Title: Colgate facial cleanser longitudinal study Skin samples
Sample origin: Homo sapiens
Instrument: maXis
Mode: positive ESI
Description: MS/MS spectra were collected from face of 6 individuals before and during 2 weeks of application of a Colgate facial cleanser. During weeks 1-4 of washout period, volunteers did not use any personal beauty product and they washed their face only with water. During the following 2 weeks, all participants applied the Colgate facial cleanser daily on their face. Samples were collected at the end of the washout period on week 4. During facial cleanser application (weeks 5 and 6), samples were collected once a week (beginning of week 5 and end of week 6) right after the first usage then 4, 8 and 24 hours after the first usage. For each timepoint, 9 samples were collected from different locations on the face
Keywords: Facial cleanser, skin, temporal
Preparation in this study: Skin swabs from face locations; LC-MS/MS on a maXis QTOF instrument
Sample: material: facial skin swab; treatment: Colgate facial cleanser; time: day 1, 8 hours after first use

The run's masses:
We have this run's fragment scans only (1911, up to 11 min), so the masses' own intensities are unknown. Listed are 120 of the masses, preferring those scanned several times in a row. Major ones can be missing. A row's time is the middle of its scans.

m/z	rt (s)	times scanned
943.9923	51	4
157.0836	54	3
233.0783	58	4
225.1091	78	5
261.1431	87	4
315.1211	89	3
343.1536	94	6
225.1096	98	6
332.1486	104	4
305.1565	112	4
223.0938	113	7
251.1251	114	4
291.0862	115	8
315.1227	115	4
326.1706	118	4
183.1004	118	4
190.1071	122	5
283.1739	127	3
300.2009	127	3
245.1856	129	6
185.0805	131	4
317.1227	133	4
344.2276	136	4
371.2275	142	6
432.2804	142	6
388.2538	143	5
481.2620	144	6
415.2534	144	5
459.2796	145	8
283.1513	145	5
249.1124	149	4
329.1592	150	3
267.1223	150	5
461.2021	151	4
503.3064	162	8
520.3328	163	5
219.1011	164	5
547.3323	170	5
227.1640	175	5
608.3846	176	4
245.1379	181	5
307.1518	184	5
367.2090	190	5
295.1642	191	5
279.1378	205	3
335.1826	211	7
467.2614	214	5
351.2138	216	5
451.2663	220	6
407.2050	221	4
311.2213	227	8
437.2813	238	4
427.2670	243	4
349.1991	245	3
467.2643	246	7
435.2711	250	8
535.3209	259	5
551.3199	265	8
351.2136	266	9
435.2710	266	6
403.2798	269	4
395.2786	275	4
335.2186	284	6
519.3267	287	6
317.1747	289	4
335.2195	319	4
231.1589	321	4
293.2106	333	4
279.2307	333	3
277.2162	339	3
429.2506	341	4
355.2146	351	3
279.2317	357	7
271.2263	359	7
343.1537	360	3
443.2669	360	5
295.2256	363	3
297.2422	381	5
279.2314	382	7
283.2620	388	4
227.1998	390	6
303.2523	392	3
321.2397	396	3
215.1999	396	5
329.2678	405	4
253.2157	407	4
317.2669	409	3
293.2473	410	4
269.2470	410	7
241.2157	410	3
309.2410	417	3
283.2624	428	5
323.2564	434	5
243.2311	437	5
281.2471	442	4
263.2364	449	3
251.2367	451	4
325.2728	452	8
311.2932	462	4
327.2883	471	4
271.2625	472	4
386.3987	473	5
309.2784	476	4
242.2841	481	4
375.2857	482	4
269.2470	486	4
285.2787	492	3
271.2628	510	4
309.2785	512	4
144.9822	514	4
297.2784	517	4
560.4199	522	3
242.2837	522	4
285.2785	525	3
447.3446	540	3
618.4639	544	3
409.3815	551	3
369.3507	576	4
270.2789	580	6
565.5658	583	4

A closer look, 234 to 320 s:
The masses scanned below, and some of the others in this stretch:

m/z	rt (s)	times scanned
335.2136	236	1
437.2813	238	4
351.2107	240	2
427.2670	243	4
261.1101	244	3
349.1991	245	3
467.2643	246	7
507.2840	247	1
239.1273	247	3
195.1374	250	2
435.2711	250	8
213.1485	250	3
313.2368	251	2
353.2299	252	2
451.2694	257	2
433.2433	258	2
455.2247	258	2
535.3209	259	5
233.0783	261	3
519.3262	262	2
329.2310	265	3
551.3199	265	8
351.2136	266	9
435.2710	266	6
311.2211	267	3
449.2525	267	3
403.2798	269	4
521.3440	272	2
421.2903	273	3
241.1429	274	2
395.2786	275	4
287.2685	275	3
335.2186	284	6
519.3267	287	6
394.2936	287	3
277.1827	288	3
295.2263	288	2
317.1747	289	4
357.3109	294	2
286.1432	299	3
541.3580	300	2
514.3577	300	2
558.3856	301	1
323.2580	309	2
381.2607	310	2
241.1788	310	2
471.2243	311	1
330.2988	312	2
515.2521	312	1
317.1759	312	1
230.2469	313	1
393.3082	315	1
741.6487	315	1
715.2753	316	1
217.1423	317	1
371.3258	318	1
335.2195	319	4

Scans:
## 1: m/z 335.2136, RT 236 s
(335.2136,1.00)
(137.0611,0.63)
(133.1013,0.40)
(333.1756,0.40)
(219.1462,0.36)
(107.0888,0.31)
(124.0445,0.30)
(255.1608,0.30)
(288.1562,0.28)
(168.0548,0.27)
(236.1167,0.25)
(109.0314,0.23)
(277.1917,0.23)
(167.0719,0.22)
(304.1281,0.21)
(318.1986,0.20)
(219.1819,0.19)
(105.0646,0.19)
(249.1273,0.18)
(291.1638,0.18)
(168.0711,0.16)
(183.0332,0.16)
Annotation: Low-mass fragments fit 133.1013 C10H13+, 105.0646 C3H9N2O2+.

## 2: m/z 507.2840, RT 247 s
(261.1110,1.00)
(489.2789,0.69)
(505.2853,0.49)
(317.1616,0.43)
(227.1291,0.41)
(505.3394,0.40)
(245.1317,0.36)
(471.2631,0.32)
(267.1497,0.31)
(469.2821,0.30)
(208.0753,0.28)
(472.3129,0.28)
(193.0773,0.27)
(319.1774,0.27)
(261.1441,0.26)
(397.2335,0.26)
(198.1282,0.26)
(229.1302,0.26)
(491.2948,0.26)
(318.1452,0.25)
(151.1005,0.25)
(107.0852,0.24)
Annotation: Precursor loses 2 H2O to 471.2631. Low-mass fragments fit 107.0852 C8H11+.

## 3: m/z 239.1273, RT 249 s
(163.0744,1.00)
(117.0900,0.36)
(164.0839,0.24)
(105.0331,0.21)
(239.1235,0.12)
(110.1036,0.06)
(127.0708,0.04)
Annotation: C13H19O4+; most likely C13H18O4 as [M+H]+. No structure assigned. Confidence 0.97. Likely class: Benzene and substituted derivatives.
Annotated peaks: 163.0744 C10H11O2+ (loss of C3H8O2); 117.0900 C6H13O2+; 105.0331 C7H5O+

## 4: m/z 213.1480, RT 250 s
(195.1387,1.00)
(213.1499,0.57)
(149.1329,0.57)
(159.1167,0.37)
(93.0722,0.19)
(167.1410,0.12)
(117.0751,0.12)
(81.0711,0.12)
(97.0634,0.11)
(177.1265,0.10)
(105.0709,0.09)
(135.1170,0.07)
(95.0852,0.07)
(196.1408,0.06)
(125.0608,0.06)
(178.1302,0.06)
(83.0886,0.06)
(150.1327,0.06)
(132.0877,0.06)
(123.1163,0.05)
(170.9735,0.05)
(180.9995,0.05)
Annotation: Ion formula C12H21O3+; adduct and structure open. Confidence 1.00.
Annotated peaks: 213.1499 precursor; 195.1387 C12H19O2+ (loss of H2O); 177.1265 C12H17O+ (loss of 2 H2O); 159.1167 C12H15+ (loss of 3 H2O); 149.1329 C11H17+ (loss of CH2O2 + H2O); 135.1170 C10H15+ (loss of C2H6O3); 125.0608 C7H9O2+ (loss of C5H12O); 123.1163 C9H15+ (loss of C3H6O3); 105.0709 C8H9+; 97.0634 C6H9O+; 95.0852 C7H11+; 81.0711 C6H9+

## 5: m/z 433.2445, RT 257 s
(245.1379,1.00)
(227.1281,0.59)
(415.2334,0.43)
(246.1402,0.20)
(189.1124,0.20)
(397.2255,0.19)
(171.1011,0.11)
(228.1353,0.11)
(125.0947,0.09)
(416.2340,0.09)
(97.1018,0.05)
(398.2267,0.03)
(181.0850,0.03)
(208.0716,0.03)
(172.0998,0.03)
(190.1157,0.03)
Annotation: Ion formula probably C21H37O9+.
Annotated peaks: 415.2334 C21H35O8+ (loss of H2O); 245.1379 C12H21O5+; 227.1281 C12H19O4+; 189.1124 C9H17O4+; 171.1011 C9H15O3+; 125.0947 C8H13O+; 97.1018 C7H13+

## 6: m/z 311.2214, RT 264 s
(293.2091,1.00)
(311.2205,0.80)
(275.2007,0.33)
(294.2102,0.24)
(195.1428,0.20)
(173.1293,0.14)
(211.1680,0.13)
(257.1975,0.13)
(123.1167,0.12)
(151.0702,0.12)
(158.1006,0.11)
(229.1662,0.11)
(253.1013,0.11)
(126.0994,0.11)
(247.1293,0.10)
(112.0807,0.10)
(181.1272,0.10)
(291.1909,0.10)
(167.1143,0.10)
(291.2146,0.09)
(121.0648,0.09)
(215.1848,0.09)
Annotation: Ion formula C18H31O4+; adduct and structure open. Confidence 0.92.
Annotated peaks: 311.2205 precursor; 293.2091 C18H29O3+ (loss of H2O); 275.2007 C18H27O2+ (loss of 2 H2O); 211.1680 C13H23O2+; 123.1167 C9H15+; 121.0648 C8H9O+

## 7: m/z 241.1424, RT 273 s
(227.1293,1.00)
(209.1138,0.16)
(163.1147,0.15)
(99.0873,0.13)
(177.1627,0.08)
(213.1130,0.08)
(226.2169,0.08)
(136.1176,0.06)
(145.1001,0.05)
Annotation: C13H21O4+; most likely C13H20O4 as [M+H]+. No structure assigned. Confidence 0.95.
Structure candidates for C13H20O4 [M+H]+, most likely first: methyl 2-hydroxy-4-oxo-6-pentylcyclohex-2-ene-1-carboxylate, CCCCCC1CC(=O)C=C(O)C1C(=O)OC (10%); methyl 3-ethyl-2,4-dioxo-6-propylcyclohexane-1-carboxylate, CCCC1CC(=O)C(CC)C(=O)C1C(=O)OC (4%); CCCCC1OC(=O)C2(C(=O)OC)CCCC12 (4%); CCCCCCC1OC(=O)C(C)=C1C(=O)OC (in silico) (3%); none of these (79%)
Annotated peaks: 227.1293 C12H19O4+ (loss of CH2); 213.1130 C11H17O4+ (loss of C2H4); 145.1001 C11H13+

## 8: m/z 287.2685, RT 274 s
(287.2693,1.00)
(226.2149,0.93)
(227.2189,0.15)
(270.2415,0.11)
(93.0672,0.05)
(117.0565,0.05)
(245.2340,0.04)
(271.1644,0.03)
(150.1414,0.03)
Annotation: C16H35N2O2+; most likely C16H34N2O2 as [M+H]+. No structure assigned. Confidence 0.96.
Structure candidates for C16H34N2O2 [M+H]+, most likely first: N-[2-(2-hydroxyethylamino)ethyl]dodecanamide, CCCCCCCCCCCC(=O)NCCNCCO (47%); N-(2-aminoethyl)-N-(2-hydroxyethyl)dodecanamide, CCCCCCCCCCCC(=O)N(CCN)CCO (5%); none of these (48%)
Annotated peaks: 287.2693 precursor; 270.2415 C16H32NO2+ (loss of NH3); 226.2149 C14H28NO+ (loss of C2H7NO)

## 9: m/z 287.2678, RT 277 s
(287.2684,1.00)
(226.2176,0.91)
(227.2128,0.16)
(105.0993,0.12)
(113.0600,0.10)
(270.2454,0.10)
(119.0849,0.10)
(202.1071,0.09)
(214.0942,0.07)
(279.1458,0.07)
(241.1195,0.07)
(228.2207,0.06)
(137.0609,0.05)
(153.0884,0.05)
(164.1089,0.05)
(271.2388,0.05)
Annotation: C16H35N2O2+; most likely C16H34N2O2 as [M+H]+. No structure assigned. Confidence 0.94.
Structure candidates for C16H34N2O2 [M+H]+, most likely first: N-[2-(2-hydroxyethylamino)ethyl]dodecanamide, CCCCCCCCCCCC(=O)NCCNCCO (47%); N-(2-aminoethyl)-N-(2-hydroxyethyl)dodecanamide, CCCCCCCCCCCC(=O)N(CCN)CCO (5%); none of these (48%)
Annotated peaks: 287.2684 precursor; 271.2388 C15H31N2O2+ (loss of CH4); 227.2128 C13H27N2O+ (loss of C3H8O); 226.2176 C14H28NO+ (loss of C2H7NO); 119.0849 C9H11+; 113.0600 C6H9O2+

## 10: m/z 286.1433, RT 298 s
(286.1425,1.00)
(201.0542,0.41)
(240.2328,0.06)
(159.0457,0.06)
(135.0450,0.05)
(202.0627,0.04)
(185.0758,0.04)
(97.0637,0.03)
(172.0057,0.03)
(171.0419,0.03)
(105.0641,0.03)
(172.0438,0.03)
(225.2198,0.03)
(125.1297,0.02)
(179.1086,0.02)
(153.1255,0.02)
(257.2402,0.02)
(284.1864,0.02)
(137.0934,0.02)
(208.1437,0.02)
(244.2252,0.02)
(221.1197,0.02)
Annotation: Ion formula C17H20NO3+; adduct and structure open. Confidence 0.99. Likely class: Benzodioxoles.
Annotated peaks: 286.1425 precursor; 201.0542 C12H9O3+ (loss of C5H11N); 135.0450 C8H7O2+; 97.0637 C6H9O+

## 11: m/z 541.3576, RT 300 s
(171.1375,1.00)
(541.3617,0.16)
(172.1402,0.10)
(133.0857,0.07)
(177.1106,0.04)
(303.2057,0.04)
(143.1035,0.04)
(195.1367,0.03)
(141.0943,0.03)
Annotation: C26H53O11+; most likely C26H52O11 as [M+H]+. No structure assigned. Confidence 0.94.
Structure candidates for C26H52O11 [M+H]+, most likely first: CCCCCCCC(=O)OCCOCCOCCOCCOCCOCCOCCOCCOCCO (51%); CCCCC(CC)C(=O)OCCOCCOCCOCCOCCOCCOCCOCCOCCO (14%); none of these (35%)
Annotated peaks: 541.3617 precursor; 177.1106 C8H17O4+; 171.1375 C10H19O2+; 133.0857 C6H13O3+

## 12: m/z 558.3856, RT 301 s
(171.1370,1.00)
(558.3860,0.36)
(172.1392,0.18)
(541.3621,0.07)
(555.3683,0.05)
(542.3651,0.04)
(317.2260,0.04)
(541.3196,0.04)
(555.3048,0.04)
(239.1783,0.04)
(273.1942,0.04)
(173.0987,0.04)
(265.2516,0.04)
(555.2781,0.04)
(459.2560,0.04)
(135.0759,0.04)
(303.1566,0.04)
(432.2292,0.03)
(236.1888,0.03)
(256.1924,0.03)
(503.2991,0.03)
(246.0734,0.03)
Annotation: Comes out with scan 11, and together they fit one molecule, C26H52O11, as [M+H]+ there and [M+NH4]+ here. [M+NH4]+ of C26H52O11; best candidate, uncertain: CCCCCCCC(=O)OCCOCCOCCOCCOCCOCCOCCOCCOCCO. A better scan would help confirm this. Confidence 0.69.
Structure candidates for C26H52O11 [M+NH4]+, most likely first: CCCCCCCC(=O)OCCOCCOCCOCCOCCOCCOCCOCCOCCO (69%); CCCCC(CC)C(=O)OCCOCCOCCOCCOCCOCCOCCOCCOCCO (5%); none of these (26%)
Annotated peaks: 558.3860 precursor; 171.1370 C10H19O2+

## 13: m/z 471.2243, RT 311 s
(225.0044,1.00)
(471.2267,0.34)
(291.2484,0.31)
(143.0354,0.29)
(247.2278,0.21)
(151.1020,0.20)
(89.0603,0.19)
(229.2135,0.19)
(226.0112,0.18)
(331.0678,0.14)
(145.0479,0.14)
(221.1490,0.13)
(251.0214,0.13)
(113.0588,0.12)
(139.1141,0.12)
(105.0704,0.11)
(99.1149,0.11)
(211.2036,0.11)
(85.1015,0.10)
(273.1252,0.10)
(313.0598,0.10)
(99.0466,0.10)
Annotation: C20H39O10S+; most likely C20H38O10S as [M+H]+. No structure assigned. A better scan would help confirm this. Confidence 0.74.
Structure candidates for C20H38O10S [M+H]+, most likely first: CCCCCCCCCCOCCOCCOCCOC(=O)CC(C(=O)O)S(=O)(=O)O (in silico) (6%); CCCCCCCCCCOCCOCCOCCOC(=O)C(CC(=O)O)S(=O)(=O)O (in silico) (4%); none of these (90%)
Annotated peaks: 471.2267 precursor; 331.0678 C10H19O10S+; 313.0598 C10H17O9S+; 251.0214 C8H11O7S+; 247.2278 C14H31O3+; 113.0588 C6H9O2+; 105.0704 C8H9+; 89.0603 C4H9O2+; 85.1015 C6H13+

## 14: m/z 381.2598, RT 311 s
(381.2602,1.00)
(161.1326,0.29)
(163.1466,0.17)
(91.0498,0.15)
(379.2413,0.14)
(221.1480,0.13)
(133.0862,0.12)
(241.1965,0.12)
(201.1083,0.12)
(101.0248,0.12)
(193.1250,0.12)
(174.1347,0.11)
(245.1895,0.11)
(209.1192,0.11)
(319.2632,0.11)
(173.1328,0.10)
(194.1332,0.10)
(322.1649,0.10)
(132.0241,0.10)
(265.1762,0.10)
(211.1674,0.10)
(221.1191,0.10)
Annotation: Ion formula probably C22H37O5+. A better scan would help confirm this.

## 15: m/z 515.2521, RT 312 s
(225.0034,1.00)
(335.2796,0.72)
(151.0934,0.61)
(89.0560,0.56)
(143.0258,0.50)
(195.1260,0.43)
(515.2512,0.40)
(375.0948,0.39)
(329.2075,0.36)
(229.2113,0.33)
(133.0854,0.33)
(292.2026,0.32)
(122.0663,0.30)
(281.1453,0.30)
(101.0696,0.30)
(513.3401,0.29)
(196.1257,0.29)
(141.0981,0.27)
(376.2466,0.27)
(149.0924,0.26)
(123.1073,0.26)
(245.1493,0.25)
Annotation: Ion formula probably C22H43O11S+. A better scan would help confirm this.

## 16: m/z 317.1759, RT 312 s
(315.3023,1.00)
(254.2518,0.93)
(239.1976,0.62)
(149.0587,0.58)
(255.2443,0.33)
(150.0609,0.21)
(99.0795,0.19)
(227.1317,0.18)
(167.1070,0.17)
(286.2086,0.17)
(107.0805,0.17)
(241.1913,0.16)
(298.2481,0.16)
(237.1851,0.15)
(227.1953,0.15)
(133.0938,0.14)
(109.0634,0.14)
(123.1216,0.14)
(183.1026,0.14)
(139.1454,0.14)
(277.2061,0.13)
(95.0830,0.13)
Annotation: Low-mass fragments fit 107.0805 C3H11N2O2+.

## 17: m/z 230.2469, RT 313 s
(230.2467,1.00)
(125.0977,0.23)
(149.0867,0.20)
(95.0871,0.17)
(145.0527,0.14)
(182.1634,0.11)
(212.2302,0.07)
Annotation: Ion formula probably C14H32NO+.

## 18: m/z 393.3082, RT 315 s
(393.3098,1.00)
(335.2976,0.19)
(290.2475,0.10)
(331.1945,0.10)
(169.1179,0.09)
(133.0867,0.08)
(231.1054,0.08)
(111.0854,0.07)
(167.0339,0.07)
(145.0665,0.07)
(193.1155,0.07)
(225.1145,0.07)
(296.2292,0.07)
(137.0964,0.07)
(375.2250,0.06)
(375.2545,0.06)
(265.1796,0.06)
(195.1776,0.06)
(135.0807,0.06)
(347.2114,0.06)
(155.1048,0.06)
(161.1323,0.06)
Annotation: Ion formula probably C21H42N2NaO3+. A better scan would help confirm this.

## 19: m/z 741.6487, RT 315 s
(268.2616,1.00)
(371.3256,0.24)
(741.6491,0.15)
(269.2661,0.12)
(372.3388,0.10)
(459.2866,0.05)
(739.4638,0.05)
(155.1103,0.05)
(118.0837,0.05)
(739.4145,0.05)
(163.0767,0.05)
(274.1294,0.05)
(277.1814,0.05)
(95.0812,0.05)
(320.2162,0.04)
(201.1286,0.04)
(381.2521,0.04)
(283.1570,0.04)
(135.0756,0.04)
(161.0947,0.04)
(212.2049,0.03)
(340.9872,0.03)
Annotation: Ion formula probably C42H85N4O6+. A better scan would help confirm this. Confidence 0.77.
Annotated peaks: 741.6491 precursor; 372.3388 C24H42N3+; 371.3256 C21H43N2O3+; 320.2162 C14H30N3O5+; 274.1294 C12H20NO6+; 201.1286 C14H17O+

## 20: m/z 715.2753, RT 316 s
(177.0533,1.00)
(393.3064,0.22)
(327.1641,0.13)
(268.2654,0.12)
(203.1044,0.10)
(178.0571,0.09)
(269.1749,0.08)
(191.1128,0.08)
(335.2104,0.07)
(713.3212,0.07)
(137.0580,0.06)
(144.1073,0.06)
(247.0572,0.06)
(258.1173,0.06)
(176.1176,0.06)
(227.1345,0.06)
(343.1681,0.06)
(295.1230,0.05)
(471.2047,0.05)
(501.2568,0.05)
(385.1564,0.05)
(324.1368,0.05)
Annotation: C40H43O12+; most likely C40H42O12 as [M+H]+. No structure assigned. Confidence 0.75.
Structure candidates for C40H42O12 [M+H]+, most likely first: COc1cc(C=CC(=O)OCC(Cc2ccc(O)c(OC)c2)C(COC(=O)C=Cc2ccc(O)c(OC)c2)Cc2ccc(O)c(OC)c2)ccc1O (44%); COc1ccc(C=CC(=O)OCC(Cc2ccc(O)c(OC)c2)C(COC(=O)C=Cc2ccc(O)c(OC)c2)Cc2ccc(O)c(OC)c2)cc1O (12%); none of these (44%)
Annotated peaks: 501.2568 C39H33+; 471.2047 C26H31O8+; 385.1564 C29H21O+; 343.1681 C24H23O2+; 327.1641 C13H27O9+; 269.1749 C15H25O4+; 177.0533 C10H9O3+

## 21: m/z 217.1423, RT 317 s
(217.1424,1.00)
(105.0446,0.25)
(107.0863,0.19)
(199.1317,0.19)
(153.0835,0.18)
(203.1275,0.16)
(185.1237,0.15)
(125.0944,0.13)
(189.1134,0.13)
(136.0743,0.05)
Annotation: Ion formula C11H21O4+; adduct and structure open. A better scan would help confirm this.

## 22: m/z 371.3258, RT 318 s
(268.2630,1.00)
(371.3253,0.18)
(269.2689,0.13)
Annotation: Ion formula probably C21H43N2O3+. Confidence 0.77.
Annotated peaks: 371.3253 precursor; 268.2630 C17H34NO+

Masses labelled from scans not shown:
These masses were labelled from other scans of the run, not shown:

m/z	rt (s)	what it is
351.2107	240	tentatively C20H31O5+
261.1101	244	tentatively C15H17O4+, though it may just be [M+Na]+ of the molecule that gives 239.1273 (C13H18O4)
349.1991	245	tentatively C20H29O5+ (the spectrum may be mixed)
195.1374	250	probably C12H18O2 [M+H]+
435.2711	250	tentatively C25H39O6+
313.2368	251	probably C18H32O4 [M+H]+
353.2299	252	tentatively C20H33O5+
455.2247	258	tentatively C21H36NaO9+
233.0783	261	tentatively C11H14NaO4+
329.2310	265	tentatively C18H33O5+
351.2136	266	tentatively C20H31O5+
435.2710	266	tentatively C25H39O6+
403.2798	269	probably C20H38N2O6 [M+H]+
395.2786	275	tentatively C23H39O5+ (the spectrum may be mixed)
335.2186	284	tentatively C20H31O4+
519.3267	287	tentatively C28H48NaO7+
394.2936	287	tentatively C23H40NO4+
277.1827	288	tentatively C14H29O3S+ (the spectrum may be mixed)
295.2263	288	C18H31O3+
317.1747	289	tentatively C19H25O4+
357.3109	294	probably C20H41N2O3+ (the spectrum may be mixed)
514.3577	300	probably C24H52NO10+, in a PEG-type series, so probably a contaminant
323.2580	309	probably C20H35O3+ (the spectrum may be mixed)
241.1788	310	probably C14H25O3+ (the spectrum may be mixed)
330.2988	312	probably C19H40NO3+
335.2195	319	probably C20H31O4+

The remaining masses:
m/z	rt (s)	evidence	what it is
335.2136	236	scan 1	unknown
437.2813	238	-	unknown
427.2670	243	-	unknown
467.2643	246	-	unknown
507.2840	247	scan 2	unknown
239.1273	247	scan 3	probably C13H18O4 [M+H]+
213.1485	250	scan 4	C12H21O3+
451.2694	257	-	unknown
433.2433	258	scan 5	tentatively C21H37O9+
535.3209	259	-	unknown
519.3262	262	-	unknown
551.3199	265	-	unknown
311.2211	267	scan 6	C18H31O4+
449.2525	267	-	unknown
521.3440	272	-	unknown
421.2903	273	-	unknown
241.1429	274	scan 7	probably C13H20O4 [M+H]+
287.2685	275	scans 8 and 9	probably C16H34N2O2 [M+H]+
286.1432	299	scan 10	C17H20NO3+
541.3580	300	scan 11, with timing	probably [M+H]+ of the molecule that gives 558.3856 (tentatively CCCCCCCC(=O)OCCOCCOCCOCCOCCOCCOCCOCCOCCO), usually a lab contaminant
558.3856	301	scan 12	tentatively CCCCCCCC(=O)OCCOCCOCCOCCOCCOCCOCCOCCOCCO, C26H52O11 [M+NH4]+, usually a lab contaminant
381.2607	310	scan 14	tentatively C22H37O5+
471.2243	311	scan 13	probably C20H38O10S [M+H]+
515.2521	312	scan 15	tentatively C22H43O11S+
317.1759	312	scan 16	unknown
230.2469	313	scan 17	tentatively C14H32NO+
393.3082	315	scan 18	tentatively C21H42N2NaO3+
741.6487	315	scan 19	tentatively C42H85N4O6+
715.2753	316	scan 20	probably C40H42O12 [M+H]+
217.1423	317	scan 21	probably C11H21O4+
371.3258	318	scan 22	tentatively C21H43N2O3+

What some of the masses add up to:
- At 301 s, 2 masses probably come from one molecule, tentatively CCCCCCCC(=O)OCCOCCOCCOCCOCCOCCOCCOCCOCCO (C26H52O11), usually a lab contaminant: 558.3856 [M+NH4]+ and 541.3580 [M+H]+.